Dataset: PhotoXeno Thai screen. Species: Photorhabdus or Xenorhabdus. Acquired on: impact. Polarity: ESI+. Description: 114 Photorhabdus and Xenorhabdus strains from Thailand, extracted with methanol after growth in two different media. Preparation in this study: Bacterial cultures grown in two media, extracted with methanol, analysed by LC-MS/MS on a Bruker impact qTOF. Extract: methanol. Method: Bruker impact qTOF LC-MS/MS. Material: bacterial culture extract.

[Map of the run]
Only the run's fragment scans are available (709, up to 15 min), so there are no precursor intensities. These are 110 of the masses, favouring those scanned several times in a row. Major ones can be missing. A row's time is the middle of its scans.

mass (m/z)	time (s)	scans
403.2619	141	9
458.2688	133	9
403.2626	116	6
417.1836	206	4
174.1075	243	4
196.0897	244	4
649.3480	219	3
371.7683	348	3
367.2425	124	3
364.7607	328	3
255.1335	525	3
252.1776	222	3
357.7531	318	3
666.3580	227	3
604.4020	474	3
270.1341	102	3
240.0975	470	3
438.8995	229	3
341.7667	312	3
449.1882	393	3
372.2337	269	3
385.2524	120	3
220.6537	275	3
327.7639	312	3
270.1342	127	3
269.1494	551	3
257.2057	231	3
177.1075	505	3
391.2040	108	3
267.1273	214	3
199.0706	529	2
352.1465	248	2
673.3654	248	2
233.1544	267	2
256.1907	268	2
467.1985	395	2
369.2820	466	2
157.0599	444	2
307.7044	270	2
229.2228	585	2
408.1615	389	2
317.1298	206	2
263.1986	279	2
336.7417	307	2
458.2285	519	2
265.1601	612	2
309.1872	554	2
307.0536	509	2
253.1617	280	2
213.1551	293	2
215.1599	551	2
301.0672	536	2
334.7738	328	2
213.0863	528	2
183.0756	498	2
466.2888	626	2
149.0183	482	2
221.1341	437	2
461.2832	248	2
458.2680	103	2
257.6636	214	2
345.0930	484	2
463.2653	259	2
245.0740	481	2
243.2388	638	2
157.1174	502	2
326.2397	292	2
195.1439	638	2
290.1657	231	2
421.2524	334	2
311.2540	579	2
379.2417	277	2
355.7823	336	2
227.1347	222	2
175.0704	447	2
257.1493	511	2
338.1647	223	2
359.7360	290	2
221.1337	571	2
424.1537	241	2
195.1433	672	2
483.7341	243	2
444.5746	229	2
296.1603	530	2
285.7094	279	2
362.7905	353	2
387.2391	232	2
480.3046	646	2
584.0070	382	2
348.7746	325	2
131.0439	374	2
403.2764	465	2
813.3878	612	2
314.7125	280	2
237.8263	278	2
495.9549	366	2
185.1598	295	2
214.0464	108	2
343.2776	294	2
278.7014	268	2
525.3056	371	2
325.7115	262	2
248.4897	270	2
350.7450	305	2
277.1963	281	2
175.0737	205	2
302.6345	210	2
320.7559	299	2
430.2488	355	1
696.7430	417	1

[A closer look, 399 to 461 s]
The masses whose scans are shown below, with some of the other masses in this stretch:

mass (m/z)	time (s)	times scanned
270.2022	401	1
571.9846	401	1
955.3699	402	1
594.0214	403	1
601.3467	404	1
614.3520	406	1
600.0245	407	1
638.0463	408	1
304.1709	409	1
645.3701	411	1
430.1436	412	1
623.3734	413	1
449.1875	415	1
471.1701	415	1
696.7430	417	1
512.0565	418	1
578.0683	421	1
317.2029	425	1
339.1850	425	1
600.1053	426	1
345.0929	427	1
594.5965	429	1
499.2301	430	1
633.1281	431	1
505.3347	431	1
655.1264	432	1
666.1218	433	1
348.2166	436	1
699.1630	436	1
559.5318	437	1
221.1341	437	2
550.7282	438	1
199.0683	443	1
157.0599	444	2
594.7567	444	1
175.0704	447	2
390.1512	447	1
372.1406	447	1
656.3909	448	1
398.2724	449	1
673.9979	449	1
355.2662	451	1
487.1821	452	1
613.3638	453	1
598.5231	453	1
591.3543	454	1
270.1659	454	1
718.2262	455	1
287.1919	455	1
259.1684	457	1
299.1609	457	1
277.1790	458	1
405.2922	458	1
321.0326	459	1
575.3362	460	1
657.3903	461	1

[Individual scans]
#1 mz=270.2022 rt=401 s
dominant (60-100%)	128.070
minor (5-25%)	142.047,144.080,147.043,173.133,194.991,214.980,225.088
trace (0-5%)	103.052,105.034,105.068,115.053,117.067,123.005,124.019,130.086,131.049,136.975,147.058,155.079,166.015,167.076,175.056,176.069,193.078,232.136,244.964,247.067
Candidate ion formulas, none certain: C15H28NO3+ 0.26. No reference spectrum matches.

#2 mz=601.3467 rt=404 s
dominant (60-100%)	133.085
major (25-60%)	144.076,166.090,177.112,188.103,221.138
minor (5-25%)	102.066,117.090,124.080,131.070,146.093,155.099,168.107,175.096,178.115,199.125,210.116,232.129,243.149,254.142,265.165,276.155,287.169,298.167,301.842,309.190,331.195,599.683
Candidate ion formulas, none certain: C31H54O9P+ 0.24. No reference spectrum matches.

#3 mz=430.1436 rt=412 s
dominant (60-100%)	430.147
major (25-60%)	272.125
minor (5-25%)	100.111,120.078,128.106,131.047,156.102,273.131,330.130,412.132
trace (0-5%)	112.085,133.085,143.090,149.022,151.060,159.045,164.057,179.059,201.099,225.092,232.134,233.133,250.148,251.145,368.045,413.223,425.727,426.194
Precursor loses H2O to 412.132. By mass alone: 100.111 C6H14N+. Candidate ion formulas, none certain: C17H24N3O10+ 0.40. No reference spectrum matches.

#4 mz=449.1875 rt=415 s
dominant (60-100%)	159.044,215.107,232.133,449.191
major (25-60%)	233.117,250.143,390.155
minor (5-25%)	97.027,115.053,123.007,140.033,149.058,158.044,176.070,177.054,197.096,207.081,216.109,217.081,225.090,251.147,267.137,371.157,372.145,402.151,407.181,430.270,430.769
[M+H]+ of C22H28N2O8; a weak lead is CC(=O)NC1CC(=O)OC1C(O)C(=O)NC(CC(C)C)C1Cc2cccc(O)c2C(=O)O1 or something close to it. Estimated probability 0.52.
Structure candidates for C22H28N2O8 [M+H]+, most likely first:
- 0.42 CC(=O)NC1CC(=O)OC1C(O)C(=O)NC(CC(C)C)C1Cc2cccc(O)c2C(=O)O1
- 0.58 something else
Fragment ions:
- 97.027 C5H5O2+
- 115.053 C9H7+
- 140.033 C6H6NO3+
- 149.058 C9H9O2+
- 158.044 C6H8NO4+
- 159.044 C10H7O2+
- 176.070 C10H10NO2+
- 177.054 C10H9O3+
- 197.096 C14H13O+
- 207.081 C15H11O+
- 215.107 C14H15O2+
- 217.081 C8H13N2O5+
- 225.090 C15H13O2+
- 232.133 C14H18NO2+
- 233.117 C14H17O3+
- 250.143 C14H20NO3+ (loss of C8H9NO5)
- 267.137 C18H19O2+ (loss of C4H10N2O6)
- 371.157 C20H23N2O5+ (loss of C2H6O3)
- 372.145 C20H22NO6+ (loss of C2H7NO2)
- 390.155 C20H24NO7+ (loss of C2H5NO)
- 402.151 C21H24NO7+ (loss of CH5NO)
- 407.181 C20H27N2O7+ (loss of C2H2O)
- 449.191 C22H29N2O8+ precursor

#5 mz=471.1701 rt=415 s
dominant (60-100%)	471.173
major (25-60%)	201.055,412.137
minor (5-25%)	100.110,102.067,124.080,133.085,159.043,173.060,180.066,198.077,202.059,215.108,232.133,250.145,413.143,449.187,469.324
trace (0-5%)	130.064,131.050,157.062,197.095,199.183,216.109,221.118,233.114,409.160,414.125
Elutes with scan 4, and the two masses fit one molecule, C22H28N2O8, as [M+H]+ there and [M+Na]+ here. Tentatively CC(=O)NC1CC(=O)OC1C(O)C(=O)NC(CC(C)C)C1Cc2cccc(O)c2C(=O)O1 (C22H28N2O8, [M+Na]+). A better scan would help confirm this. Estimated probability 0.58.
Structure candidates for C22H28N2O8 [M+Na]+, most likely first:
- 0.58 CC(=O)NC1CC(=O)OC1C(O)C(=O)NC(CC(C)C)C1Cc2cccc(O)c2C(=O)O1
- 0.42 something else
Fragment ions:
- 100.110 C6H14N+
- 131.050 C9H7O+
- 133.085 C6H13O3+
- 159.043 C10H7O2+
- 173.060 C11H9O2+
- 198.077 C9H12NO4+
- 201.055 C12H9O3+
- 215.108 C14H15O2+
- 221.118 C13H17O3+
- 232.133 C14H18NO2+
- 471.173 C22H28N2NaO8+ precursor

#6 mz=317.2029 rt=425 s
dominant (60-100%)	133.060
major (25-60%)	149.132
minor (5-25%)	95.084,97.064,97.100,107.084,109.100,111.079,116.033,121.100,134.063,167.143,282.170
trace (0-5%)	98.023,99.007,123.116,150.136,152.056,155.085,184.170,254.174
Best ion formula, uncertain: C15H29N2O5+. This ion alone may not settle the call. Estimated probability 0.69.
Fragment ions:
- 95.084 C7H11+
- 97.064 C6H9O+
- 97.100 C7H13+
- 98.023 C4H4NO2+
- 99.007 C4H3O3+
- 107.084 C8H11+
- 109.100 C8H13+
- 111.079 C7H11O+
- 116.033 C4H6NO3+
- 121.100 C9H13+ (loss of C6H16N2O5)
- 133.060 C4H9N2O3+ (loss of C11H20O2)
- 149.132 C11H17+ (loss of C4H12N2O5)
- 167.143 C11H19O+ (loss of C4H10N2O4)
- 184.170 C11H22NO+ (loss of C4H7NO4)
- 282.170 C15H24NO4+ (loss of H2O + NH3)

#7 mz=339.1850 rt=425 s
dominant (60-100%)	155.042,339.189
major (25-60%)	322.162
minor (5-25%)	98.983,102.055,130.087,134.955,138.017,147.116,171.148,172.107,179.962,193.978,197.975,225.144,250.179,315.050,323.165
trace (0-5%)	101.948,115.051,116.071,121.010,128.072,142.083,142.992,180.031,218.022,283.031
Ion C15H28N2NaO5+, likely [M+Na]+ of C15H28N2O5; structure open. Estimated probability 0.75.
Structure candidates for C15H28N2O5 [M+Na]+, most likely first:
- 0.11 3-hydroxyundecanoyl asparagine, CCCCCCCCC(O)CC(=O)NC(CC(N)=O)C(=O)O (in silico)
- 0.07 4-amino-2-(decoxycarbonylamino)-4-oxobutanoic acid, CCCCCCCCCCOC(=O)NC(CC(N)=O)C(=O)O
- 0.82 something else
Fragment ions:
- 102.055 C4H8NO2+
- 116.071 C5H10NO2+
- 128.072 C6H10NO2+
- 130.087 C6H12NO2+
- 138.017 C6H4NO3+
- 142.083 C5H13NNaO2+ (loss of C10H15NO3)
- 147.116 C11H15+
- 171.148 C9H19N2O+ (loss of C6H9NaO4)
- 172.107 C10H15NNa+ (loss of C5H13NO5)
- 322.162 C15H25NNaO5+ (loss of NH3)
- 339.189 C15H28N2NaO5+ precursor

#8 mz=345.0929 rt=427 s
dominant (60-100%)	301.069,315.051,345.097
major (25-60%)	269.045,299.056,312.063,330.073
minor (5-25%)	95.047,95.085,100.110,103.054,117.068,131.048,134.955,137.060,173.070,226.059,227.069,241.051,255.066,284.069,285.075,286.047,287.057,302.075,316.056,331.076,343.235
Ion C18H17O7+, likely [M+H]+ of C18H16O7; structure open. Estimated probability 0.80.
Fragment ions:
- 95.047 C6H7O+
- 95.085 C7H11+
- 103.054 C8H7+
- 117.068 C9H9+
- 131.048 C9H7O+
- 137.060 C8H9O2+
- 227.069 C14H11O3+ (loss of C4H6O4)
- 255.066 C15H11O4+ (loss of C3H6O3)
- 269.045 C15H9O5+ (loss of C3H8O2)
- 287.057 C15H11O6+ (loss of C3H6O)
- 299.056 C16H11O6+ (loss of C2H6O)
- 301.069 C16H13O6+ (loss of C2H4O)
- 315.051 C16H11O7+ (loss of C2H6)
- 345.097 C18H17O7+ precursor

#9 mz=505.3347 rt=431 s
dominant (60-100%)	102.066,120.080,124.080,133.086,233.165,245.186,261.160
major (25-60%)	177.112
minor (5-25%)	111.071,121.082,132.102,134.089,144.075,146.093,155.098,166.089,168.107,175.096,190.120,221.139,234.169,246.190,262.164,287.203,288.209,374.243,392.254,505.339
[M+H]+ of C27H44N4O5; a weak lead is CC(C)CC(N)C(=O)NC(CC(C)C)C(=O)NC(Cc1ccccc1)C(=O)NC(CC(C)C)C(=O)O or something close to it. Estimated probability 0.51.
Fragment ions:
- 102.066 C3H8N3O+
- 120.080 C8H10N+
- 132.102 C6H14NO2+
- 144.075 C5H10N3O2+
- 233.165 C14H21N2O+
- 287.203 C13H27N4O3+
- 505.339 C27H45N4O5+ precursor

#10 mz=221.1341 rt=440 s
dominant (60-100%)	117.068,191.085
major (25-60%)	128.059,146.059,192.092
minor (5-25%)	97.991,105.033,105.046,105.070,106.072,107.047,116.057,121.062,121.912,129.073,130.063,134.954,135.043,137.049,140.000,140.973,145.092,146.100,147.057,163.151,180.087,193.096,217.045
No formula scored well. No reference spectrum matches.

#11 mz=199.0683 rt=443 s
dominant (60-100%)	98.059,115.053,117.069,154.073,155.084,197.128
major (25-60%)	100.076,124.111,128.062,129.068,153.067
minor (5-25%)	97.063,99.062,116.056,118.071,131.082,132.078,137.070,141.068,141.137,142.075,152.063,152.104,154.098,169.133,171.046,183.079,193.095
No formula scored well. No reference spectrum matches.

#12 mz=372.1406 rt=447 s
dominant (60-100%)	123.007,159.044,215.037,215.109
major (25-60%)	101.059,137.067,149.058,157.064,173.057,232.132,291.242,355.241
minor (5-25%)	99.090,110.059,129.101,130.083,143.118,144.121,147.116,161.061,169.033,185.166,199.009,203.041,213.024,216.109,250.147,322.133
The ion is C20H22NO6+. This ion alone may not settle the call. Estimated probability 0.93.
Fragment ions:
- 101.059 C5H9O2+
- 110.059 C6H8NO+
- 147.116 C11H15+
- 149.058 C9H9O2+
- 157.064 C11H9O+
- 159.044 C10H7O2+
- 161.061 C10H9O2+
- 173.057 C11H9O2+ (loss of C9H13NO4)
- 232.132 C14H18NO2+ (loss of C6H4O4)

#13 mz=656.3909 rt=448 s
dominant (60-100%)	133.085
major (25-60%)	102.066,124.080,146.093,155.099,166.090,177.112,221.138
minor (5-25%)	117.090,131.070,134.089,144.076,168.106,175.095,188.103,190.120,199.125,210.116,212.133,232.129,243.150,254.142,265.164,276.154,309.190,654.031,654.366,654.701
Best ion formula, uncertain: C33H55N5NaO7+. This ion alone may not settle the call. Estimated probability 0.54.
Fragment ions:
- 102.066 C3H8N3O+
- 117.090 C6H13O2+
- 131.070 C6H11O3+
- 210.116 C5H16N5O4+
- 212.133 C5H18N5O4+
- 243.150 C15H19N2O+
- 254.142 C7H20N5O5+

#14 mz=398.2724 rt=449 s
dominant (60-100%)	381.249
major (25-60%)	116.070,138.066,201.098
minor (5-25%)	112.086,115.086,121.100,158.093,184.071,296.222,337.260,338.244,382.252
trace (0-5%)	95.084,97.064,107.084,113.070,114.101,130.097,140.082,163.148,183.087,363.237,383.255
Precursor loses NH3 to 381.249. By mass alone: 116.070 C5H10NO2+, 115.086 C5H11N2O+. Candidate ion formulas, none certain: C19H36N5O4+ 0.39. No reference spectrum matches.

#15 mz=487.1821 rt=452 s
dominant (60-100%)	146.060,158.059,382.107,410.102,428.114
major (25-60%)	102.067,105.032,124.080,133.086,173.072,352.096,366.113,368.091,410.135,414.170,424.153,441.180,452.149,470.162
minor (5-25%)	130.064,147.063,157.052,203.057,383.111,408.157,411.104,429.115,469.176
Ion C28H27N2O6+, likely [M+H]+ of C28H26N2O6; structure open. Estimated probability 0.74.
Fragment ions:
- 105.032 C7H5O+
- 130.064 C9H8N+
- 146.060 C9H8NO+
- 158.059 C10H8NO+
- 173.072 C10H9N2O+
- 352.096 C23H14NO3+ (loss of C5H13NO3)
- 366.113 C24H16NO3+ (loss of C4H11NO3)
- 368.091 C23H14NO4+ (loss of C5H13NO2)
- 382.107 C24H16NO4+ (loss of C4H11NO2)
- 408.157 C27H22NO3+ (loss of CH5NO3)
- 410.102 C25H16NO5+
- 410.135 C26H20NO4+ (loss of C2H7NO2)
- 414.170 C26H24NO4+ (loss of C2H3NO2)
- 424.153 C27H22NO4+ (loss of CH5NO2)
- 428.114 C25H18NO6+ (loss of C3H9N)
- 441.180 C27H25N2O4+ (loss of CH2O2)
- 452.149 C28H22NO5+ (loss of H2O + NH3)
- 469.176 C28H25N2O5+ (loss of H2O)
- 470.162 C28H24NO6+ (loss of NH3)

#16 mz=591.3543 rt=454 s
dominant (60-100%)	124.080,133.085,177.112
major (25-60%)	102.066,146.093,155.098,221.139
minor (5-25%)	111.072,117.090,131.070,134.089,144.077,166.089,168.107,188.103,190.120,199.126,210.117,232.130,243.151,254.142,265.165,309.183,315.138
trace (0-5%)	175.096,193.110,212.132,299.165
Tentatively HO-PEG13-OH, OCCOCCOCCOCCOCCOCCOCCOCCOCCOCCOCCOCCOCCO (C26H54O14, [M+H]+). Estimated probability 0.59. Class: Organooxygen compounds.
Structure candidates for C26H54O14 [M+H]+, most likely first:
- 0.59 HO-PEG13-OH, OCCOCCOCCOCCOCCOCCOCCOCCOCCOCCOCCOCCOCCO
- 0.41 something else
Fragment ions:
- 117.090 C6H13O2+
- 131.070 C6H11O3+
- 133.085 C6H13O3+
- 175.096 C8H15O4+
- 177.112 C8H17O4+
- 221.139 C10H21O5+
- 265.165 C12H25O6+
- 309.183 C21H25O2+

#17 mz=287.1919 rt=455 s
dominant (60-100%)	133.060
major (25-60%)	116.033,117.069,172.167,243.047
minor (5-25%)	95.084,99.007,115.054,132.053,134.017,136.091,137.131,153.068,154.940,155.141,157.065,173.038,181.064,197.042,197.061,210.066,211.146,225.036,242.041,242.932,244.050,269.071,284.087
Best ion formula, uncertain: C14H27N2O4+. Estimated probability 0.58.
Structure candidates for C14H26N2O4 [M+H]+, most likely first:
- 0.11 Asn-C10:0, CCCCCCCCCC(=O)NC(CC(N)=O)C(=O)O (in silico)
- 0.89 something else
Fragment ions:
- 95.084 C7H11+ (loss of C7H16N2O4)
- 99.007 C4H3O3+ (loss of C10H24N2O)
- 115.054 C9H7+
- 116.033 C4H6NO3+ (loss of C10H21NO)
- 117.069 C9H9+
- 133.060 C4H9N2O3+ (loss of C10H18O)
- 137.131 C10H17+ (loss of C4H10N2O4)
- 153.068 C12H9+
- 155.141 C10H19O+ (loss of C4H8N2O3)
- 157.065 C11H9O+
- 172.167 C10H22NO+ (loss of C4H5NO3)

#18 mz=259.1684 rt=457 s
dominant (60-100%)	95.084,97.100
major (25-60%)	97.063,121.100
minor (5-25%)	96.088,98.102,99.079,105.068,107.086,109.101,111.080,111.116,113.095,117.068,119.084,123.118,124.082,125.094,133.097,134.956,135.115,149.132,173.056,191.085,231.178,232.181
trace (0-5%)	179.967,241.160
Best ion formula, uncertain: C17H23O2+. A better scan would help confirm this. Estimated probability 0.74.
Structure candidates for C17H22O2 [M+H]+, most likely first:
- 0.21 3,7-dimethylocta-1,6-dien-3-yl benzoate, C=CC(C)(CCC=C(C)C)OC(=O)c1ccccc1
- 0.79 something else
Fragment ions:
- 95.084 C7H11+ (loss of C10H12O2)
- 97.063 C6H9O+ (loss of C11H14O)
- 97.100 C7H13+ (loss of C10H10O2)
- 99.079 C6H11O+ (loss of C11H12O)
- 105.068 C8H9+ (loss of C9H14O2)
- 107.086 C8H11+ (loss of C9H12O2)
- 109.101 C8H13+ (loss of C9H10O2)
- 111.080 C7H11O+ (loss of C10H12O)
- 111.116 C8H15+ (loss of C9H8O2)
- 113.095 C7H13O+ (loss of C10H10O)
- 117.068 C9H9+ (loss of C8H14O2)
- 119.084 C9H11+ (loss of C8H12O2)
- 121.100 C9H13+ (loss of C8H10O2)
- 125.094 C8H13O+ (loss of C9H10O)
- 135.115 C10H15+ (loss of C7H8O2)
- 149.132 C11H17+ (loss of C6H6O2)
- 241.160 C17H21O+ (loss of H2O)

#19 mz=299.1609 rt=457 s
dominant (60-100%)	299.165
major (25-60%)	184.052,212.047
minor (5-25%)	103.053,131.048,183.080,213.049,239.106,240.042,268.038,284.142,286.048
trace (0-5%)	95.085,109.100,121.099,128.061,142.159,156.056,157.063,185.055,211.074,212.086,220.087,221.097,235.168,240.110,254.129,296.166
Reads as calcium adduct ion (CaC13H27N2O3+). Estimated probability 0.62.

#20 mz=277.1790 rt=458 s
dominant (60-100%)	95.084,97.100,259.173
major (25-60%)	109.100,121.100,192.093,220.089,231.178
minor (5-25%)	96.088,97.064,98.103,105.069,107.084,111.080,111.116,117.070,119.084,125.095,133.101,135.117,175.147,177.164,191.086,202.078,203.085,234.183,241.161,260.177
Ion C14H29O3S+, likely [M+H]+ of C14H28O3S; structure open. A better scan would help confirm this. Estimated probability 0.79.
Fragment ions:
- 95.084 C7H11+
- 97.064 C6H9O+
- 97.100 C7H13+ (loss of C7H16O3S)
- 105.069 C8H9+
- 107.084 C8H11+
- 109.100 C8H13+
- 111.080 C7H11O+
- 111.116 C8H15+ (loss of C6H14O3S)
- 117.070 C9H9+
- 119.084 C9H11+
- 121.100 C9H13+
- 125.095 C8H13O+
- 133.101 C10H13+
- 135.117 C10H15+
- 175.147 C13H19+
- 177.164 C13H21+
- 231.178 C13H27OS+ (loss of CH2O2)
- 241.161 C14H25OS+ (loss of 2 H2O)
- 259.173 C14H27O2S+ (loss of H2O)

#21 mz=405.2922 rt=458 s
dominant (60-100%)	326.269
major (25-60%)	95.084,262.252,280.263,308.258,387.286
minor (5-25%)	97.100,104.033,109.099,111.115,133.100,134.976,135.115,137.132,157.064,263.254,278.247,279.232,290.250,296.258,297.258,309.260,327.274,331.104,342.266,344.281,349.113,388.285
Ion C20H41N2O6+, likely [M+H]+ of C20H40N2O6; structure open. Estimated probability 0.75.
Fragment ions:
- 95.084 C7H11+
- 97.100 C7H13+
- 104.033 C3H6NO3+
- 109.099 C8H13+
- 111.115 C8H15+
- 133.100 C10H13+
- 135.115 C10H15+
- 137.132 C10H17+
- 157.064 C11H9O+
- 262.252 C18H32N+
- 278.247 C18H32NO+
- 279.232 C18H31O2+
- 280.263 C18H34NO+ (loss of C2H7NO5)
- 296.258 C18H34NO2+ (loss of C2H7NO4)
- 308.258 C19H34NO2+
- 326.269 C19H36NO3+ (loss of CH5NO3)
- 342.266 C19H36NO4+ (loss of CH5NO2)
- 344.281 C19H38NO4+ (loss of CH3NO2)
- 387.286 C20H39N2O5+ (loss of H2O)

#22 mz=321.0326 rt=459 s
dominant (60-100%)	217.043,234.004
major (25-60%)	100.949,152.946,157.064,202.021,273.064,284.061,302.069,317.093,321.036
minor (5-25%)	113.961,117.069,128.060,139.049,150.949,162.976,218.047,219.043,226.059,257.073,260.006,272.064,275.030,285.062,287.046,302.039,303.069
Ion C14H13N2O3S2+, likely [M+H]+ of C14H12N2O3S2; structure open. A better scan would help confirm this. Estimated probability 0.70.
Fragment ions:
- 100.949 C3HS2+
- 117.069 C9H9+
- 139.049 C6H7N2O2+ (loss of C8H6OS2)
- 150.949 C3H3O3S2+ (loss of C11H10N2)
- 157.064 C11H9O+ (loss of C3H4N2O2S2)
- 234.004 C11H8NOS2+ (loss of C3H5NO2)
- 257.073 C14H13N2OS+ (loss of O2S)
- 275.030 C13H11N2OS2+ (loss of CH2O2)
- 287.046 C14H11N2O3S+ (loss of H2S)
- 321.036 C14H13N2O3S2+ precursor

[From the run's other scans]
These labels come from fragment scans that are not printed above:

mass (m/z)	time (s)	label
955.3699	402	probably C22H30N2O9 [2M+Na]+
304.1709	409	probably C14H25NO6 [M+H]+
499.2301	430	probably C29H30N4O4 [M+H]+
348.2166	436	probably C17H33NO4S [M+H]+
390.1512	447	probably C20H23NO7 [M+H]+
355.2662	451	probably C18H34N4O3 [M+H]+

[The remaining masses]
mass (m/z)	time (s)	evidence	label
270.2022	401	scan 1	not assigned
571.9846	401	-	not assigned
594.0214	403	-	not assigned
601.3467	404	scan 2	not assigned
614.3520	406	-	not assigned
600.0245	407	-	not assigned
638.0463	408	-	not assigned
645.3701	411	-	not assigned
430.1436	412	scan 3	not assigned
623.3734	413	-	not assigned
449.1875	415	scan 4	tentatively CC(=O)NC1CC(=O)OC1C(O)C(=O)NC(CC(C)C)C1Cc2cccc(O)c2C(=O)O1 or an isomer, C22H28N2O8 [M+H]+
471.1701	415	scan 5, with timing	probably [M+Na]+ of the molecule that gives 449.1875 (C22H28N2O8)
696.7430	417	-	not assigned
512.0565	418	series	probably an ethoxylated polymer, one of a series 44.026 Da apart in neutral mass
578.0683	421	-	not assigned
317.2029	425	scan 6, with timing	probably [M+H]+ of the molecule that gives 339.1850 (C15H28N2O5)
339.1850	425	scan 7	probably C15H28N2O5 [M+Na]+
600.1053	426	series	probably an ethoxylated polymer, one of a series 44.026 Da apart in neutral mass
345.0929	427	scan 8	probably C18H16O7 [M+H]+
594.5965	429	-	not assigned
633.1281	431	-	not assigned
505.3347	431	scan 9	tentatively CC(C)CC(N)C(=O)NC(CC(C)C)C(=O)NC(Cc1ccccc1)C(=O)NC(CC(C)C)C(=O)O or an isomer, C27H44N4O5 [M+H]+
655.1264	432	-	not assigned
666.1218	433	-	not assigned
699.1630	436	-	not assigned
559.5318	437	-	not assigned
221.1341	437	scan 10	not assigned
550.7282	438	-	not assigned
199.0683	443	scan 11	not assigned
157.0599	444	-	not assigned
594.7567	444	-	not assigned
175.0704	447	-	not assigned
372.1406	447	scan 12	probably C20H22NO6+
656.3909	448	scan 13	tentatively C33H55N5NaO7+
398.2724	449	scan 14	not assigned
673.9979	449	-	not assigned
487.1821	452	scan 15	probably C28H26N2O6 [M+H]+
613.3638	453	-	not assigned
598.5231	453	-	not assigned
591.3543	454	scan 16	tentatively HO-PEG13-OH, C26H54O14 [M+H]+, usually a lab contaminant
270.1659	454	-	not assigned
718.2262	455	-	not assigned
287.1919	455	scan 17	tentatively C14H27N2O4+
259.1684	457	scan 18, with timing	tentatively C17H23O2+, though it may just be [M+H-H2O]+ of the molecule that gives 277.1790 (C14H28O3S)
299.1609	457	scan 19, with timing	probably [M+Na]+ of the molecule that gives 277.1790 (C14H28O3S)
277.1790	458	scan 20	probably C14H28O3S [M+H]+
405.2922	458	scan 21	probably C20H40N2O6 [M+H]+
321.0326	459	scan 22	probably C14H12N2O3S2 [M+H]+
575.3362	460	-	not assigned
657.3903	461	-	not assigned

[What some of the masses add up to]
- At 415 s, 2 masses probably come from one molecule, tentatively CC(=O)NC1CC(=O)OC1C(O)C(=O)NC(CC(C)C)C1Cc2cccc(O)c2C(=O)O1 or an isomer (C22H28N2O8): 449.1875 [M+H]+ and 471.1701 [M+Na]+.
- At 425 s, 2 masses probably come from one molecule, C15H28N2O5: 339.1850 [M+Na]+ and 317.2029 [M+H]+.
- At 458 s, 2 masses probably come from one molecule, C14H28O3S: 277.1790 [M+H]+ and 299.1609 [M+Na]+.